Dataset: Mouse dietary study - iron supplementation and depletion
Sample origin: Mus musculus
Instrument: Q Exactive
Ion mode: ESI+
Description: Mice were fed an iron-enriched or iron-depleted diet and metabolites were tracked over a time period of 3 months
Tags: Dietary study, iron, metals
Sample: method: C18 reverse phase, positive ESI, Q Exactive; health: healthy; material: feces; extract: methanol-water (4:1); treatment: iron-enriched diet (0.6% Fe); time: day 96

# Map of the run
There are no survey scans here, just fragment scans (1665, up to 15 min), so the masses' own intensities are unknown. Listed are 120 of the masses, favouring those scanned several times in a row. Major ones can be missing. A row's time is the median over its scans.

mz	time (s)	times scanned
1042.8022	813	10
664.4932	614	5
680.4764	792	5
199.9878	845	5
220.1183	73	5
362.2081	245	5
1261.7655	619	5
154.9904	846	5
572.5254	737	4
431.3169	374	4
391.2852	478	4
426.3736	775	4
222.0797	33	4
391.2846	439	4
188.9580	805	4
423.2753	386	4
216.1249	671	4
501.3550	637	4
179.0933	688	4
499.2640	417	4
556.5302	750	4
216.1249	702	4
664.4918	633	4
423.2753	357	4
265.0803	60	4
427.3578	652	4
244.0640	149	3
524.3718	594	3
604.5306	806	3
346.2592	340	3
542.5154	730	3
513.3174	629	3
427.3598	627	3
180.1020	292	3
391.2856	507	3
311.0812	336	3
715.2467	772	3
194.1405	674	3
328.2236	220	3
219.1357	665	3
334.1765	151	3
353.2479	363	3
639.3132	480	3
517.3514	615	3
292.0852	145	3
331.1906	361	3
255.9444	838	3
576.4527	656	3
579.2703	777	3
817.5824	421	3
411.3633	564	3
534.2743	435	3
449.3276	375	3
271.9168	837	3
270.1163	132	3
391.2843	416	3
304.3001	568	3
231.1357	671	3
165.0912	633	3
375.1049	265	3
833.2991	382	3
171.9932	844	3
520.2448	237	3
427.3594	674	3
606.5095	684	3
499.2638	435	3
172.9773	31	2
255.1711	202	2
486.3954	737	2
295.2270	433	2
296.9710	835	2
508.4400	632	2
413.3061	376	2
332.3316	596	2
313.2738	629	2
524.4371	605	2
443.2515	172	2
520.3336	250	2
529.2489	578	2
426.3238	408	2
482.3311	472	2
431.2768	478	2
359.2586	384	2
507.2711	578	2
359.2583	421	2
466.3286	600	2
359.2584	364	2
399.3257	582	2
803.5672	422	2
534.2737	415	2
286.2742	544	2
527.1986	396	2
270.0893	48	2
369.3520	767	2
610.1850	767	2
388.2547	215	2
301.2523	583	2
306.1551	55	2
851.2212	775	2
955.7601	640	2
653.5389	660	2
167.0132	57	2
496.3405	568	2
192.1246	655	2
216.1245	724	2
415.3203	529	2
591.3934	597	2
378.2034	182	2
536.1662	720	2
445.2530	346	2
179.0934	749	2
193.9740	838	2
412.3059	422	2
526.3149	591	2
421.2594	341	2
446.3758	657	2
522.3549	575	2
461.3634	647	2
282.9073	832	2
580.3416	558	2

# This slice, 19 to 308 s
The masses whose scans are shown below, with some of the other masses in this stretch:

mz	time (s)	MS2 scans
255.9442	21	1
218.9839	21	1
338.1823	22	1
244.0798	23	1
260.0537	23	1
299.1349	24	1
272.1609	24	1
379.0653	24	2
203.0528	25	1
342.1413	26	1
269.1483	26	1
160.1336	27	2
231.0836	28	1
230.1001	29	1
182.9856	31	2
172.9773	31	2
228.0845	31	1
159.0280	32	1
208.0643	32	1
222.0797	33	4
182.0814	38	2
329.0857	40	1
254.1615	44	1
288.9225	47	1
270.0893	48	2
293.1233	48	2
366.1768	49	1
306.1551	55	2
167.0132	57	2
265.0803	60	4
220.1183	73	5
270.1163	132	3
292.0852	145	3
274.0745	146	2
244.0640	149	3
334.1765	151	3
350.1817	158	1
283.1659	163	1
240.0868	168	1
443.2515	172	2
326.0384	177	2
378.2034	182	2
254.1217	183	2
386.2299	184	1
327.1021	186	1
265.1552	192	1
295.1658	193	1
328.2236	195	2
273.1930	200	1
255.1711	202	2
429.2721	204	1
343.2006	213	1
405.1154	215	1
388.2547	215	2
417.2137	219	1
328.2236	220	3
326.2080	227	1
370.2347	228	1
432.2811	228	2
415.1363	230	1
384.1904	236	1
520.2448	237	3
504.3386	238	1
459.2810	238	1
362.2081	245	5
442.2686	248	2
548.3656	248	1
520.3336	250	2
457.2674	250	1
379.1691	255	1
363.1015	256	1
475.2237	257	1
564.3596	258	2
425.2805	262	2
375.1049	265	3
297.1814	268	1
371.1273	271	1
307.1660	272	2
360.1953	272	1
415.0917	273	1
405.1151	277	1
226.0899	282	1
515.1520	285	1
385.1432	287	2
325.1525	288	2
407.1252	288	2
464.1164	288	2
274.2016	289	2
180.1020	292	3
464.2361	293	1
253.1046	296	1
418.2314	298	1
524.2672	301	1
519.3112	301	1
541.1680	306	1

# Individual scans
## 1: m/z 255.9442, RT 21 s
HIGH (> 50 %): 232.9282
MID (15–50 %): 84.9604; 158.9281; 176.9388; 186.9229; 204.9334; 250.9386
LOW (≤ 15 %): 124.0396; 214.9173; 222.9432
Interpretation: Likely inorganic or metal-containing ion.

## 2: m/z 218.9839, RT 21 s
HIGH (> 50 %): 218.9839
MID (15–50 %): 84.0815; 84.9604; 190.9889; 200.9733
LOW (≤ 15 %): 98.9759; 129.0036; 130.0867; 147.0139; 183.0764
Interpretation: Likely inorganic or metal-containing ion. A better scan would help confirm this.

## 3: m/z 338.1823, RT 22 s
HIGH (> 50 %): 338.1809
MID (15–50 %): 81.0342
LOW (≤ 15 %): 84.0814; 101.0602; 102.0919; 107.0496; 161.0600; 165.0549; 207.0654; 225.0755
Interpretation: Fragments with one fitting formula: 107.0496 C7H7O+, 102.0919 C5H12NO+, 101.0602 C5H9O2+, 84.0814 C5H10N+, 81.0342 C5H5O+. Often a marker: 84.0814 (lysine or pipecolate immonium); isomers are possible. No confident formula. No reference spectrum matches.

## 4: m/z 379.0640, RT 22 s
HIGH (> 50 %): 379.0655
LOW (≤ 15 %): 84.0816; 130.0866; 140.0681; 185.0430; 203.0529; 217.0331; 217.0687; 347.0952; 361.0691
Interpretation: Fragments with one fitting formula: 130.0866 C6H12NO2+, 84.0816 C5H10N+. Often a marker: 84.0816 (lysine or pipecolate immonium); isomers are possible. No confident formula. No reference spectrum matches.

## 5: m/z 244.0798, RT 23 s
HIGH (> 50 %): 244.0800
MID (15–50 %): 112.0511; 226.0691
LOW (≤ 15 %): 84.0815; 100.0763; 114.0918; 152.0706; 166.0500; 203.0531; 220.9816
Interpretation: C8H15NNaO6+; most likely C8H15NO6 as [M+Na]+. No structure assigned.
Peaks: m/z 244.0800 precursor; m/z 226.0691 C8H13NNaO5+; m/z 203.0531 C6H12NaO6+; m/z 166.0500 C8H8NO3+; m/z 152.0706 C8H10NO2+; m/z 114.0918 C6H12NO+; m/z 100.0763 C5H10NO+; m/z 84.0815 C5H10N+
Chance of each structure for C8H15NO6 [M+Na]+: N-Acetyl-D-Mannosamine, CC(=O)NC(C=O)C(O)C(O)C(O)CO 29%; N-acetylglucosamine, CC(=O)NC1C(O)OC(CO)C(O)C1O 8%; something else 63%

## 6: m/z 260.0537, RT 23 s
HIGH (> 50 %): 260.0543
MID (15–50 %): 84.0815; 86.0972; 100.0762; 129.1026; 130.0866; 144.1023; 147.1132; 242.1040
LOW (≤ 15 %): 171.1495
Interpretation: Appears at about the same time as scan 5, and together they fit one molecule, C8H15NO6, as [M+Na]+ there and [M+K]+ here. Going by this scan only: Fragments with one fitting formula: 100.0762 C5H10NO+. No confident formula. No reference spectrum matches.

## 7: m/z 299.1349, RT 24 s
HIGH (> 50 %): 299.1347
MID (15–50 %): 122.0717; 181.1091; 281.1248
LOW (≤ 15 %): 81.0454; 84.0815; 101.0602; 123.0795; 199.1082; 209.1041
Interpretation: Mass differences fit H2O to 281.1248. Formula candidates: C12H19N4O5+ 0.80. If right, neutral C12H18N4O5, [M+H]+. If C12H19N4O5+: fragment formulas: 281.1248 C12H17N4O4+, 209.1041 C9H13N4O2+, 199.1082 C9H15N2O3+, 181.1091 C8H13N4O+, 122.0717 C6H8N3+, 101.0602 C5H9O2+, 84.0815 C5H10N+, 81.0454 C4H5N2+. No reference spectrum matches.

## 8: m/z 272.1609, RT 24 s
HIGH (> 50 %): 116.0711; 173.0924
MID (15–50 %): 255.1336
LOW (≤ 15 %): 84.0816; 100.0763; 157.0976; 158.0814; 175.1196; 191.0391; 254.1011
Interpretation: C12H22N3O4+; most likely C12H21N3O4 as [M+H]+. No structure assigned.
Peaks: m/z 173.0924 C7H13N2O3+; m/z 158.0814 C7H12NO3+; m/z 157.0976 C7H13N2O2+; m/z 116.0711 C5H10NO2+; m/z 100.0763 C5H10NO+; m/z 84.0816 C5H10N+

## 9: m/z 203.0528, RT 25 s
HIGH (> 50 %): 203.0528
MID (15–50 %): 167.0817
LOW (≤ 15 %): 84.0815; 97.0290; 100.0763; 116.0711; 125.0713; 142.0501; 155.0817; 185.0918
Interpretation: No confident formula. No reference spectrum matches.

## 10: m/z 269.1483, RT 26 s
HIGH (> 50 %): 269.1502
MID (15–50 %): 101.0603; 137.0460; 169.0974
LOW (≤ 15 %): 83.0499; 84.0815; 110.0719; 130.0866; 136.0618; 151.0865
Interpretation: Fragments with one fitting formula: 130.0866 C6H12NO2+, 110.0719 C5H8N3+, 101.0603 C5H9O2+, 84.0815 C5H10N+, 83.0499 C5H7O+. Often a marker: 110.0719 (histidine immonium), 84.0815 (lysine or pipecolate immonium); isomers are possible. No confident formula. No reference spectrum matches.

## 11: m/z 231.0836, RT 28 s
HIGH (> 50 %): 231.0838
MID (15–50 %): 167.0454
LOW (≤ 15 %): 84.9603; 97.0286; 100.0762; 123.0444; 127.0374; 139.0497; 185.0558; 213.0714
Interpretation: Best ion formula, uncertain: C8H16NaO6+. The call may need more than this one scan.

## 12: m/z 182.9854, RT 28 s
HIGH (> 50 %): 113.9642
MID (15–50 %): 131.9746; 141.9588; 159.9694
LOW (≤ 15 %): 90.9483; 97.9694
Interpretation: Likely inorganic or metal-containing ion.

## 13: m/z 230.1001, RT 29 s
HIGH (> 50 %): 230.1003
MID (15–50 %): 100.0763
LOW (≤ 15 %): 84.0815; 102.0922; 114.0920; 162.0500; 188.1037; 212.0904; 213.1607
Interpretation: Mass differences fit H2O to 212.0904. Formula candidates: C8H17NNaO5+ 0.55. If right, neutral C8H17NO5, [M+Na]+. If C8H17NNaO5+: assigned ions: 212.0904 C8H15NNaO4+, 114.0920 C6H12NO+, 102.0922 C5H12NO+, 100.0763 C5H10NO+, 84.0815 C5H10N+. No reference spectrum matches.

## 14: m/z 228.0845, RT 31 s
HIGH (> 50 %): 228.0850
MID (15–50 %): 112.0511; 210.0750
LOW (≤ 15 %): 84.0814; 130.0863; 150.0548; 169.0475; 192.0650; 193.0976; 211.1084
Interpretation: Ion formula C8H15NNaO5+; adduct and structure open. A better scan would help confirm this.

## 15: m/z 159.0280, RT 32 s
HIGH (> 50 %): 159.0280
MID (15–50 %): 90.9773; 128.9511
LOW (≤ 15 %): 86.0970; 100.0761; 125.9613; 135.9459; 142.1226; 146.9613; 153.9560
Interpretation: Likely inorganic or metal-containing ion.

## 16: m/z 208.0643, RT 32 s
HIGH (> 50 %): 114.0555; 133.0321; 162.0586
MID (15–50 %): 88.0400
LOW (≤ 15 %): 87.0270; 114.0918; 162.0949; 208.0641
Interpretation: [M+H]+ of C7H13NO4S, probably 2-(carboxymethylamino)-4-methylsulfanylbutanoic acid, CSCCC(NCC(=O)O)C(=O)O.
Peaks: m/z 208.0641 precursor; m/z 162.0586 C6H12NO2S+; m/z 133.0321 C5H9O2S+ from *C(CCSC)C(=O)O; m/z 114.0918 C6H12NO+; m/z 114.0555 C5H8NO2+; m/z 88.0400 C3H6NO2+; m/z 87.0270 C4H7S+
Chance of each structure for C7H13NO4S [M+H]+: 2-(carboxymethylamino)-4-methylsulfanylbutanoic acid, CSCCC(NCC(=O)O)C(=O)O 74%; something else 26%

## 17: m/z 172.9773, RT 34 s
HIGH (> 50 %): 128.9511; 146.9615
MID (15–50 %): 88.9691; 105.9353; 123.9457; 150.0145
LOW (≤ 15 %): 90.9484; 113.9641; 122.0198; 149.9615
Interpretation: Likely inorganic or metal-containing ion.

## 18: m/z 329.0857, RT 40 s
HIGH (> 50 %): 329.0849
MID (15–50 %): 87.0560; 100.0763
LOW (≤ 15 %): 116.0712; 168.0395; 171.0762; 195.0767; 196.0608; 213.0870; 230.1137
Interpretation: Fragments with one fitting formula: 171.0762 C7H11N2O3+, 116.0712 C5H10NO2+, 100.0763 C5H10NO+, 87.0560 C3H7N2O+. No confident formula. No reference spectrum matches.

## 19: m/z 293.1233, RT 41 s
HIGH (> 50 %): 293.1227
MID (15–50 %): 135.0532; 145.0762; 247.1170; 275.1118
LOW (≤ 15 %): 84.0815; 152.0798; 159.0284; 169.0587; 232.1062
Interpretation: C11H18N4NaO4+; most likely C11H18N4O4 as [M+Na]+. No structure assigned. A better scan would help confirm this.
Peaks: m/z 293.1227 precursor; m/z 275.1118 C11H16N4NaO3+; m/z 247.1170 C10H16N4NaO2+; m/z 232.1062 C10H15N3NaO2+; m/z 169.0587 C5H10N2NaO3+; m/z 159.0284 C5H4N4NaO+; m/z 152.0798 C5H11N3NaO+; m/z 145.0762 C9H9N2+; m/z 135.0532 C5H8N2NaO+; m/z 84.0815 C5H10N+

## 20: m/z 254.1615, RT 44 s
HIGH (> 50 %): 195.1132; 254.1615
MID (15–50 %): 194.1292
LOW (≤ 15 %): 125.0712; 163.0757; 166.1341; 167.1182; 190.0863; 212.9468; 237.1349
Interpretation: Ion formula C11H20N5O2+; adduct and structure open.
Peaks: m/z 254.1615 precursor; m/z 237.1349 C11H17N4O2+; m/z 195.1132 C10H15N2O2+; m/z 194.1292 C10H16N3O+; m/z 167.1182 C9H15N2O+; m/z 166.1341 C9H16N3+; m/z 125.0712 C6H9N2O+

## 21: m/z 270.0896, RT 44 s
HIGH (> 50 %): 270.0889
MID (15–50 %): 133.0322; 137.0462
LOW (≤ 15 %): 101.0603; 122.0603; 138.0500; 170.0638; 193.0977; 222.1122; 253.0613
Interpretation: Fragments with one fitting formula: 122.0603 C7H8NO+, 101.0603 C5H9O2+. No confident formula. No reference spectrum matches.

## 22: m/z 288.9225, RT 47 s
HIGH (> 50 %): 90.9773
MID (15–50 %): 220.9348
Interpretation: Likely inorganic or metal-containing ion.

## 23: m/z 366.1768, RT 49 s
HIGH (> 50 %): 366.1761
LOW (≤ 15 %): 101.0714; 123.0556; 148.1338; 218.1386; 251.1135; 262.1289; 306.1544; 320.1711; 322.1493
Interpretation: Mass differences fit CH2O2 to 320.1711. Fragments with one fitting formula: 148.1338 C7H18NO2+, 123.0556 C6H7N2O+, 101.0714 C4H9N2O+. No confident formula. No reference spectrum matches.

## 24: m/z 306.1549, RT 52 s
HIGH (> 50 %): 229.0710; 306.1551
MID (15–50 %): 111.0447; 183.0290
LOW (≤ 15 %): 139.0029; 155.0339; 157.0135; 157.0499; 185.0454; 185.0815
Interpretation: Best ion formula, uncertain: C13H24NO7+.
Peaks: m/z 306.1551 precursor; m/z 229.0710 C10H13O6+; m/z 185.0815 C9H13O4+; m/z 157.0499 C7H9O4+; m/z 157.0135 C6H5O5+; m/z 155.0339 C7H7O4+; m/z 111.0447 C6H7O2+

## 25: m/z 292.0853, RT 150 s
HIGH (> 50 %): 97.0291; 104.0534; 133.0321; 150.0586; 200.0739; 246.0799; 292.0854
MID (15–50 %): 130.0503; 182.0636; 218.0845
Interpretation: C11H18NO6S+; most likely C11H17NO6S as [M+H]+. No structure assigned.
Peaks: m/z 292.0854 precursor; m/z 246.0799 C10H16NO4S+; m/z 218.0845 C9H16NO3S+; m/z 200.0739 C9H14NO2S+; m/z 182.0636 C9H12NOS+; m/z 150.0586 C5H12NO2S+; m/z 133.0321 C5H9O2S+; m/z 130.0503 C5H8NO3+; m/z 104.0534 C4H10NS+; m/z 97.0291 C5H5O2+
Chance of each structure for C11H17NO6S [M+H]+: CSCCC(NC(=O)C(=O)CCCC(=O)O)C(=O)O (in silico) 10%; CSCCC(NC(=O)CCCC(=O)C(=O)O)C(=O)O (in silico) 8%; something else 82%

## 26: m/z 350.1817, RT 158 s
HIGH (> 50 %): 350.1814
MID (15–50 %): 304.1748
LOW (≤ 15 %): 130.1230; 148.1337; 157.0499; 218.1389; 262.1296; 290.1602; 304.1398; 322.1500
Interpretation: Ion formula C15H28NO8+; adduct and structure open.
Peaks: m/z 350.1814 precursor; m/z 322.1500 C13H24NO8+; m/z 304.1398 C13H22NO7+; m/z 290.1602 C13H24NO6+; m/z 262.1296 C11H20NO6+; m/z 218.1389 C10H20NO4+; m/z 157.0499 C7H9O4+; m/z 148.1337 C7H18NO2+; m/z 130.1230 C7H16NO+

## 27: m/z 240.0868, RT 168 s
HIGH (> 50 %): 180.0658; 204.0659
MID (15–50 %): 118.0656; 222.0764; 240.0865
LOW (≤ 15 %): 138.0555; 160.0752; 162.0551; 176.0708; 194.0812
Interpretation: C11H14NO5+; most likely C11H13NO5 as [M+H]+. No structure assigned.
Peaks: m/z 240.0865 precursor; m/z 222.0764 C11H12NO4+; m/z 204.0659 C11H10NO3+; m/z 194.0812 C10H12NO3+; m/z 180.0658 C9H10NO3+; m/z 176.0708 C10H10NO2+; m/z 162.0551 C9H8NO2+; m/z 160.0752 C10H10NO+; m/z 138.0555 C7H8NO2+; m/z 118.0656 C8H8N+

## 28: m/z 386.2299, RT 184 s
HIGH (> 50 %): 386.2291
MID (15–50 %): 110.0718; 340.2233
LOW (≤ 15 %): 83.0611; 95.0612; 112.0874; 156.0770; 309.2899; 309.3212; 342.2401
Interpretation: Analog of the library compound (CCCCCC(C)NC(Cc1cnc[nH]1)C(=O)O); mass difference +132.0423, +C5H8O4. (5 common, 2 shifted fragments) So [M+H]+ of C18H31N3O6.
Peaks: m/z 386.2291 precursor; m/z 342.2401 C17H32N3O4+; m/z 340.2233 C17H30N3O4+; m/z 156.0770 C6H10N3O2+; m/z 112.0874 C5H10N3+; m/z 110.0718 C5H8N3+; m/z 95.0612 C5H7N2+; m/z 83.0611 C4H7N2+

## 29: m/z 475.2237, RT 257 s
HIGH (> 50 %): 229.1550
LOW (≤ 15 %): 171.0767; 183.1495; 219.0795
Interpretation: Ion formula C20H35N4O7S+; adduct and structure open.
Peaks: m/z 229.1550 C11H21N2O3+; m/z 183.1495 C10H19N2O+; m/z 171.0767 C7H11N2O3+

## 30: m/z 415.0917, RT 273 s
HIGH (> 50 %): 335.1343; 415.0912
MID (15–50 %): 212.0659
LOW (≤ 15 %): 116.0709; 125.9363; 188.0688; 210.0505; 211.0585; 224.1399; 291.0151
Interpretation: Mass differences fit SO3 to 335.1343. Fragments with one fitting formula: 116.0709 C5H10NO2+. Formula candidates: C18H24ClN2O3S2+ 0.13. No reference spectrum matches.

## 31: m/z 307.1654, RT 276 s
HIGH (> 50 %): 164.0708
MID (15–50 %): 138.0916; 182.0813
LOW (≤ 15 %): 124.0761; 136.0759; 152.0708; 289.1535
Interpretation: Ion formula C16H23N2O4+; adduct and structure open.
Peaks: m/z 182.0813 C9H12NO3+; m/z 164.0708 C9H10NO2+; m/z 152.0708 C8H10NO2+; m/z 138.0916 C8H12NO+; m/z 136.0759 C8H10NO+; m/z 124.0761 C7H10NO+

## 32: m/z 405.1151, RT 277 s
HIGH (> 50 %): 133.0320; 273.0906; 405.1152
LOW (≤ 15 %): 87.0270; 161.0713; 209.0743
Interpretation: Formula candidates: C16H25N2O6S2+ 0.59; C18H22N4O3PS+ 0.40. If right, neutral C16H24N2O6S2, [M+H]+. If C16H25N2O6S2+: peaks explained: 273.0906 C11H17N2O4S+, 209.0743 C10H13N2OS+, 161.0713 C9H9N2O+, 133.0320 C5H9O2S+, 87.0270 C4H7S+. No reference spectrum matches.

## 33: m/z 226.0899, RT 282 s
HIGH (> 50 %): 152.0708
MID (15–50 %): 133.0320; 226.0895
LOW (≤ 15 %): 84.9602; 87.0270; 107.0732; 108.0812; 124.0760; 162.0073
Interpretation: Best formula C11H15NO2S as [M+H]+; not identified further.
Peaks: m/z 226.0895 precursor; m/z 152.0708 C8H10NO2+; m/z 133.0320 C5H9O2S+; m/z 124.0760 C7H10NO+; m/z 108.0812 C7H10N+; m/z 87.0270 C4H7S+

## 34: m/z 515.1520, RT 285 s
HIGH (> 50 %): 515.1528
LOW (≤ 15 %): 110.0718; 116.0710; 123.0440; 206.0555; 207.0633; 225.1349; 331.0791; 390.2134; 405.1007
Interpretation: Fragments with one fitting formula: 116.0710 C5H10NO2+, 110.0718 C5H8N3+. Often a marker: 110.0718 (histidine immonium); isomers are possible. No confident formula. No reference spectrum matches.

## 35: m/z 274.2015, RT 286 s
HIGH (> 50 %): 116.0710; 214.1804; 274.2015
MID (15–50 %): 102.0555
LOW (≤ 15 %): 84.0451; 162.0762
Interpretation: Ion formula C14H28NO4+; adduct and structure open.
Peaks: m/z 274.2015 precursor; m/z 214.1804 C12H24NO2+; m/z 162.0762 C6H12NO4+; m/z 116.0710 C5H10NO2+; m/z 102.0555 C4H8NO2+; m/z 84.0451 C4H6NO+

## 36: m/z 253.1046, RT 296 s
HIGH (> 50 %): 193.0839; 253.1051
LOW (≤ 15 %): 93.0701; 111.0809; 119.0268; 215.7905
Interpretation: C11H18NaO5+; most likely C11H18O5 as [M+Na]+. No structure assigned.
Peaks: m/z 253.1051 precursor; m/z 193.0839 C9H14NaO3+; m/z 111.0809 C7H11O+; m/z 93.0701 C7H9+

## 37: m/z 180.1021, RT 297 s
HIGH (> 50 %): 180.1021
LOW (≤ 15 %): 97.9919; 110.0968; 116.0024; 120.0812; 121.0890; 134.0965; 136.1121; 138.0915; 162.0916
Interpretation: Ion formula C10H14NO2+; adduct and structure open.
Peaks: m/z 180.1021 precursor; m/z 162.0916 C10H12NO+; m/z 138.0915 C8H12NO+; m/z 136.1121 C9H14N+; m/z 134.0965 C9H12N+; m/z 121.0890 C8H11N+•; m/z 120.0812 C8H10N+; m/z 110.0968 C7H12N+

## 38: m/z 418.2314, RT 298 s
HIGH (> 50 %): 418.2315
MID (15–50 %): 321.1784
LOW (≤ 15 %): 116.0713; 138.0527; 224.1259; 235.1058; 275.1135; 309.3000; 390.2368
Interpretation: C20H33N3NaO5+; most likely C20H33N3O5 as [M+Na]+. No structure assigned. Likely class: Polypeptides.
Peaks: m/z 418.2315 precursor; m/z 390.2368 C19H33N3NaO4+; m/z 321.1784 C15H26N2NaO4+; m/z 235.1058 C10H16N2NaO3+; m/z 224.1259 C10H19NNaO3+; m/z 138.0527 C5H9NNaO2+; m/z 116.0713 C5H10NO2+
Chance of each structure for C20H33N3O5 [M+Na]+: CCCC(=O)NC(C(=O)N1CCCC1C(=O)N1CCCC1C(=O)O)C(C)CC (in silico) 14%; CCC(C)C(=O)NC(C(=O)N1CCCC1C(=O)N1CCCC1C(=O)O)C(C)C (in silico) 4%; CCC(C)C(NC(=O)C(C)C)C(=O)N1CCCC1C(=O)N1CCCC1C(=O)O (in silico) 3%; something else 79%

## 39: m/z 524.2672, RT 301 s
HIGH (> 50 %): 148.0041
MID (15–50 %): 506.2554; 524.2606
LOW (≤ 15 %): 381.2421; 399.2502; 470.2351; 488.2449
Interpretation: C25H43NNaO7S+; most likely C25H43NO7S as [M+Na]+. No structure assigned.
Peaks: m/z 506.2554 C25H41NNaO6S+; m/z 399.2502 C23H36NaO4+
Chance of each structure for C25H43NO7S [M+Na]+: CC(CC(=O)NCCS(=O)(=O)O)C1CCC2C3C(O)C(O)C4CC(O)CCC4(C)C3CCC12C (in silico) 10%; CC12CCC(O)CC1CC(O)C1C2CC(O)C2(C)C(CCCC(=O)NCCS(=O)(=O)O)CCC12 3%; something else 87%

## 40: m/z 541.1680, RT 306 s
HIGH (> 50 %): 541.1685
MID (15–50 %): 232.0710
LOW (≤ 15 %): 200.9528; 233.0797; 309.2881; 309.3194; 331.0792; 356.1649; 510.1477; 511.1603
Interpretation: Ion formula C26H30NaO11+; adduct and structure open.
Peaks: m/z 541.1685 precursor; m/z 511.1603 C25H28NaO10+; m/z 331.0792 C15H16NaO7+; m/z 233.0797 C11H14NaO4+; m/z 232.0710 C11H13NaO4+•
Chance of each structure for C26H30O11 [M+Na]+: COc1cc(C=CCO)cc(OC)c1OC1OC(COC(=O)C=Cc2ccc(O)cc2)C(O)C(O)C1O 13%; something else 87%

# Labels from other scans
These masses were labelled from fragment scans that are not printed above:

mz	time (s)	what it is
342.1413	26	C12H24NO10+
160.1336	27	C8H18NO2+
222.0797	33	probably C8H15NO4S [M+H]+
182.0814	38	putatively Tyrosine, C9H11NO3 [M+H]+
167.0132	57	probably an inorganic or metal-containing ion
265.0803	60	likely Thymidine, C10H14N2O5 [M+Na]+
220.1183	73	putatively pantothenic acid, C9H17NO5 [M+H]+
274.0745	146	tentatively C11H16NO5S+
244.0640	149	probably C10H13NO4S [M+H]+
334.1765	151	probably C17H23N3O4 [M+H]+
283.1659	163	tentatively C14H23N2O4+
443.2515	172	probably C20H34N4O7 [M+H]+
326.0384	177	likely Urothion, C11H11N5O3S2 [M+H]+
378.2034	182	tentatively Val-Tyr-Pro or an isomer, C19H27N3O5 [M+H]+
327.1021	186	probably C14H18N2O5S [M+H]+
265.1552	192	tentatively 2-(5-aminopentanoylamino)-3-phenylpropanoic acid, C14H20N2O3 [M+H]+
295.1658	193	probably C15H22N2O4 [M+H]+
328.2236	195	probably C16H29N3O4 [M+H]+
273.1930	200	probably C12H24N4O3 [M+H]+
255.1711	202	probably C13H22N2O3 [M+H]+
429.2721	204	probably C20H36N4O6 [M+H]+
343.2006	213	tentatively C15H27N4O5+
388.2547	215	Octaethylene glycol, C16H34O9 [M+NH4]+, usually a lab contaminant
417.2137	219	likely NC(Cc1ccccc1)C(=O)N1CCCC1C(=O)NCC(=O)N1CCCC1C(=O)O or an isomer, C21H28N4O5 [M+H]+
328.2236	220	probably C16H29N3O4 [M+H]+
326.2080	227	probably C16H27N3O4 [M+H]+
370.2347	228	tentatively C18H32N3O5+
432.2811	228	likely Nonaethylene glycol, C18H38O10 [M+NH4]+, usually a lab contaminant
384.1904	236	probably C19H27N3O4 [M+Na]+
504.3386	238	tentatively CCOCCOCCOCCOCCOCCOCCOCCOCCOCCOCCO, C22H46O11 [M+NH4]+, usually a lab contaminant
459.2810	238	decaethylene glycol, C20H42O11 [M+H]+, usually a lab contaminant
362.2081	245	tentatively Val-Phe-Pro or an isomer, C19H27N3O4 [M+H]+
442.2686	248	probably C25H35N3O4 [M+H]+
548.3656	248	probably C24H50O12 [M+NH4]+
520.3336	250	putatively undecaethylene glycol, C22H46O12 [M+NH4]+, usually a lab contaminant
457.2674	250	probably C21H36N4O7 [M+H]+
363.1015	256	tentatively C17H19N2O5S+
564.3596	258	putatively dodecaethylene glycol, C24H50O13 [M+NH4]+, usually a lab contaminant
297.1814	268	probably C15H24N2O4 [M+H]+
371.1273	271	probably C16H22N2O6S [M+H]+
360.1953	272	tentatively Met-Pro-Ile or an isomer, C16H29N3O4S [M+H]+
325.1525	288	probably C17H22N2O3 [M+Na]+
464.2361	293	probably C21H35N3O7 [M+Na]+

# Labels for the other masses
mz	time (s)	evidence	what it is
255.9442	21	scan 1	probably an inorganic or metal-containing ion
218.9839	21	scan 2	probably an inorganic or metal-containing ion
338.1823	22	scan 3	no label
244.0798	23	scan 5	probably C8H15NO6 [M+Na]+
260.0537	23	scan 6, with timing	probably [M+K]+ of the molecule that gives 244.0798 (C8H15NO6)
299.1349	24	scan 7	no label
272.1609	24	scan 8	probably C12H21N3O4 [M+H]+
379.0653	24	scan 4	no label
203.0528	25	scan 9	no label
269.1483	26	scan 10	no label
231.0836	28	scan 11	tentatively C8H16NaO6+
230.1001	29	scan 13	no label
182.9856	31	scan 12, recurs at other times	probably an inorganic or metal-containing ion (perhaps background, or a peak's tail)
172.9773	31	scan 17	probably an inorganic or metal-containing ion
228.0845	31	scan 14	probably C8H15NNaO5+
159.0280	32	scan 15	probably an inorganic or metal-containing ion
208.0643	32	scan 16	likely 2-(carboxymethylamino)-4-methylsulfanylbutanoic acid, C7H13NO4S [M+H]+
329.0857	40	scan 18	no label
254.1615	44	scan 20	C11H20N5O2+
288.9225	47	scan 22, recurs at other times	probably an inorganic or metal-containing ion (perhaps background, or a peak's tail)
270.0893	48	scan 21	no label
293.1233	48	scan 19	probably C11H18N4O4 [M+Na]+
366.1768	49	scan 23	no label
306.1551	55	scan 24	tentatively C13H24NO7+
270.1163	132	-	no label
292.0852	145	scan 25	probably C11H17NO6S [M+H]+
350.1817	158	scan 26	C15H28NO8+
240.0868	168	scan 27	probably C11H13NO5 [M+H]+
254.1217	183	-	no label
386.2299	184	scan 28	probably C18H31N3O6 [M+H]+
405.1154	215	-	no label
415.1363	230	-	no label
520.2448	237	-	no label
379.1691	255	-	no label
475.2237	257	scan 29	C20H35N4O7S+
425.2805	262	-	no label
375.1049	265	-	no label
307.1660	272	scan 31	C16H23N2O4+
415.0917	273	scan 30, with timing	probably [M+2Na-H]+ of the molecule that gives 371.1273 (C16H22N2O6S)
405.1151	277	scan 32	no label
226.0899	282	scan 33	probably C11H15NO2S [M+H]+
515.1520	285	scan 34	no label
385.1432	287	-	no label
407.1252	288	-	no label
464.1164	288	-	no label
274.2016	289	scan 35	C14H28NO4+
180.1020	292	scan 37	C10H14NO2+
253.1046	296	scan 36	probably C11H18O5 [M+Na]+
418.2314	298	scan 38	probably C20H33N3O5 [M+Na]+
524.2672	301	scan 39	probably C25H43NO7S [M+Na]+
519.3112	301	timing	probably [M+NH4]+ of the molecule that gives 524.2672 (C25H43NO7S)
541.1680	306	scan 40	C26H30NaO11+

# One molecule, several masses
- At 23 s, 2 masses probably come from one molecule, C8H15NO6: 244.0798 [M+Na]+ and 260.0537 [M+K]+.
- At 271 s, 2 masses probably come from one molecule, C16H22N2O6S: 371.1273 [M+H]+ and 415.0917 [M+2Na-H]+.
- At 301 s, 2 masses probably come from one molecule, C25H43NO7S: 524.2672 [M+Na]+ and 519.3112 [M+NH4]+.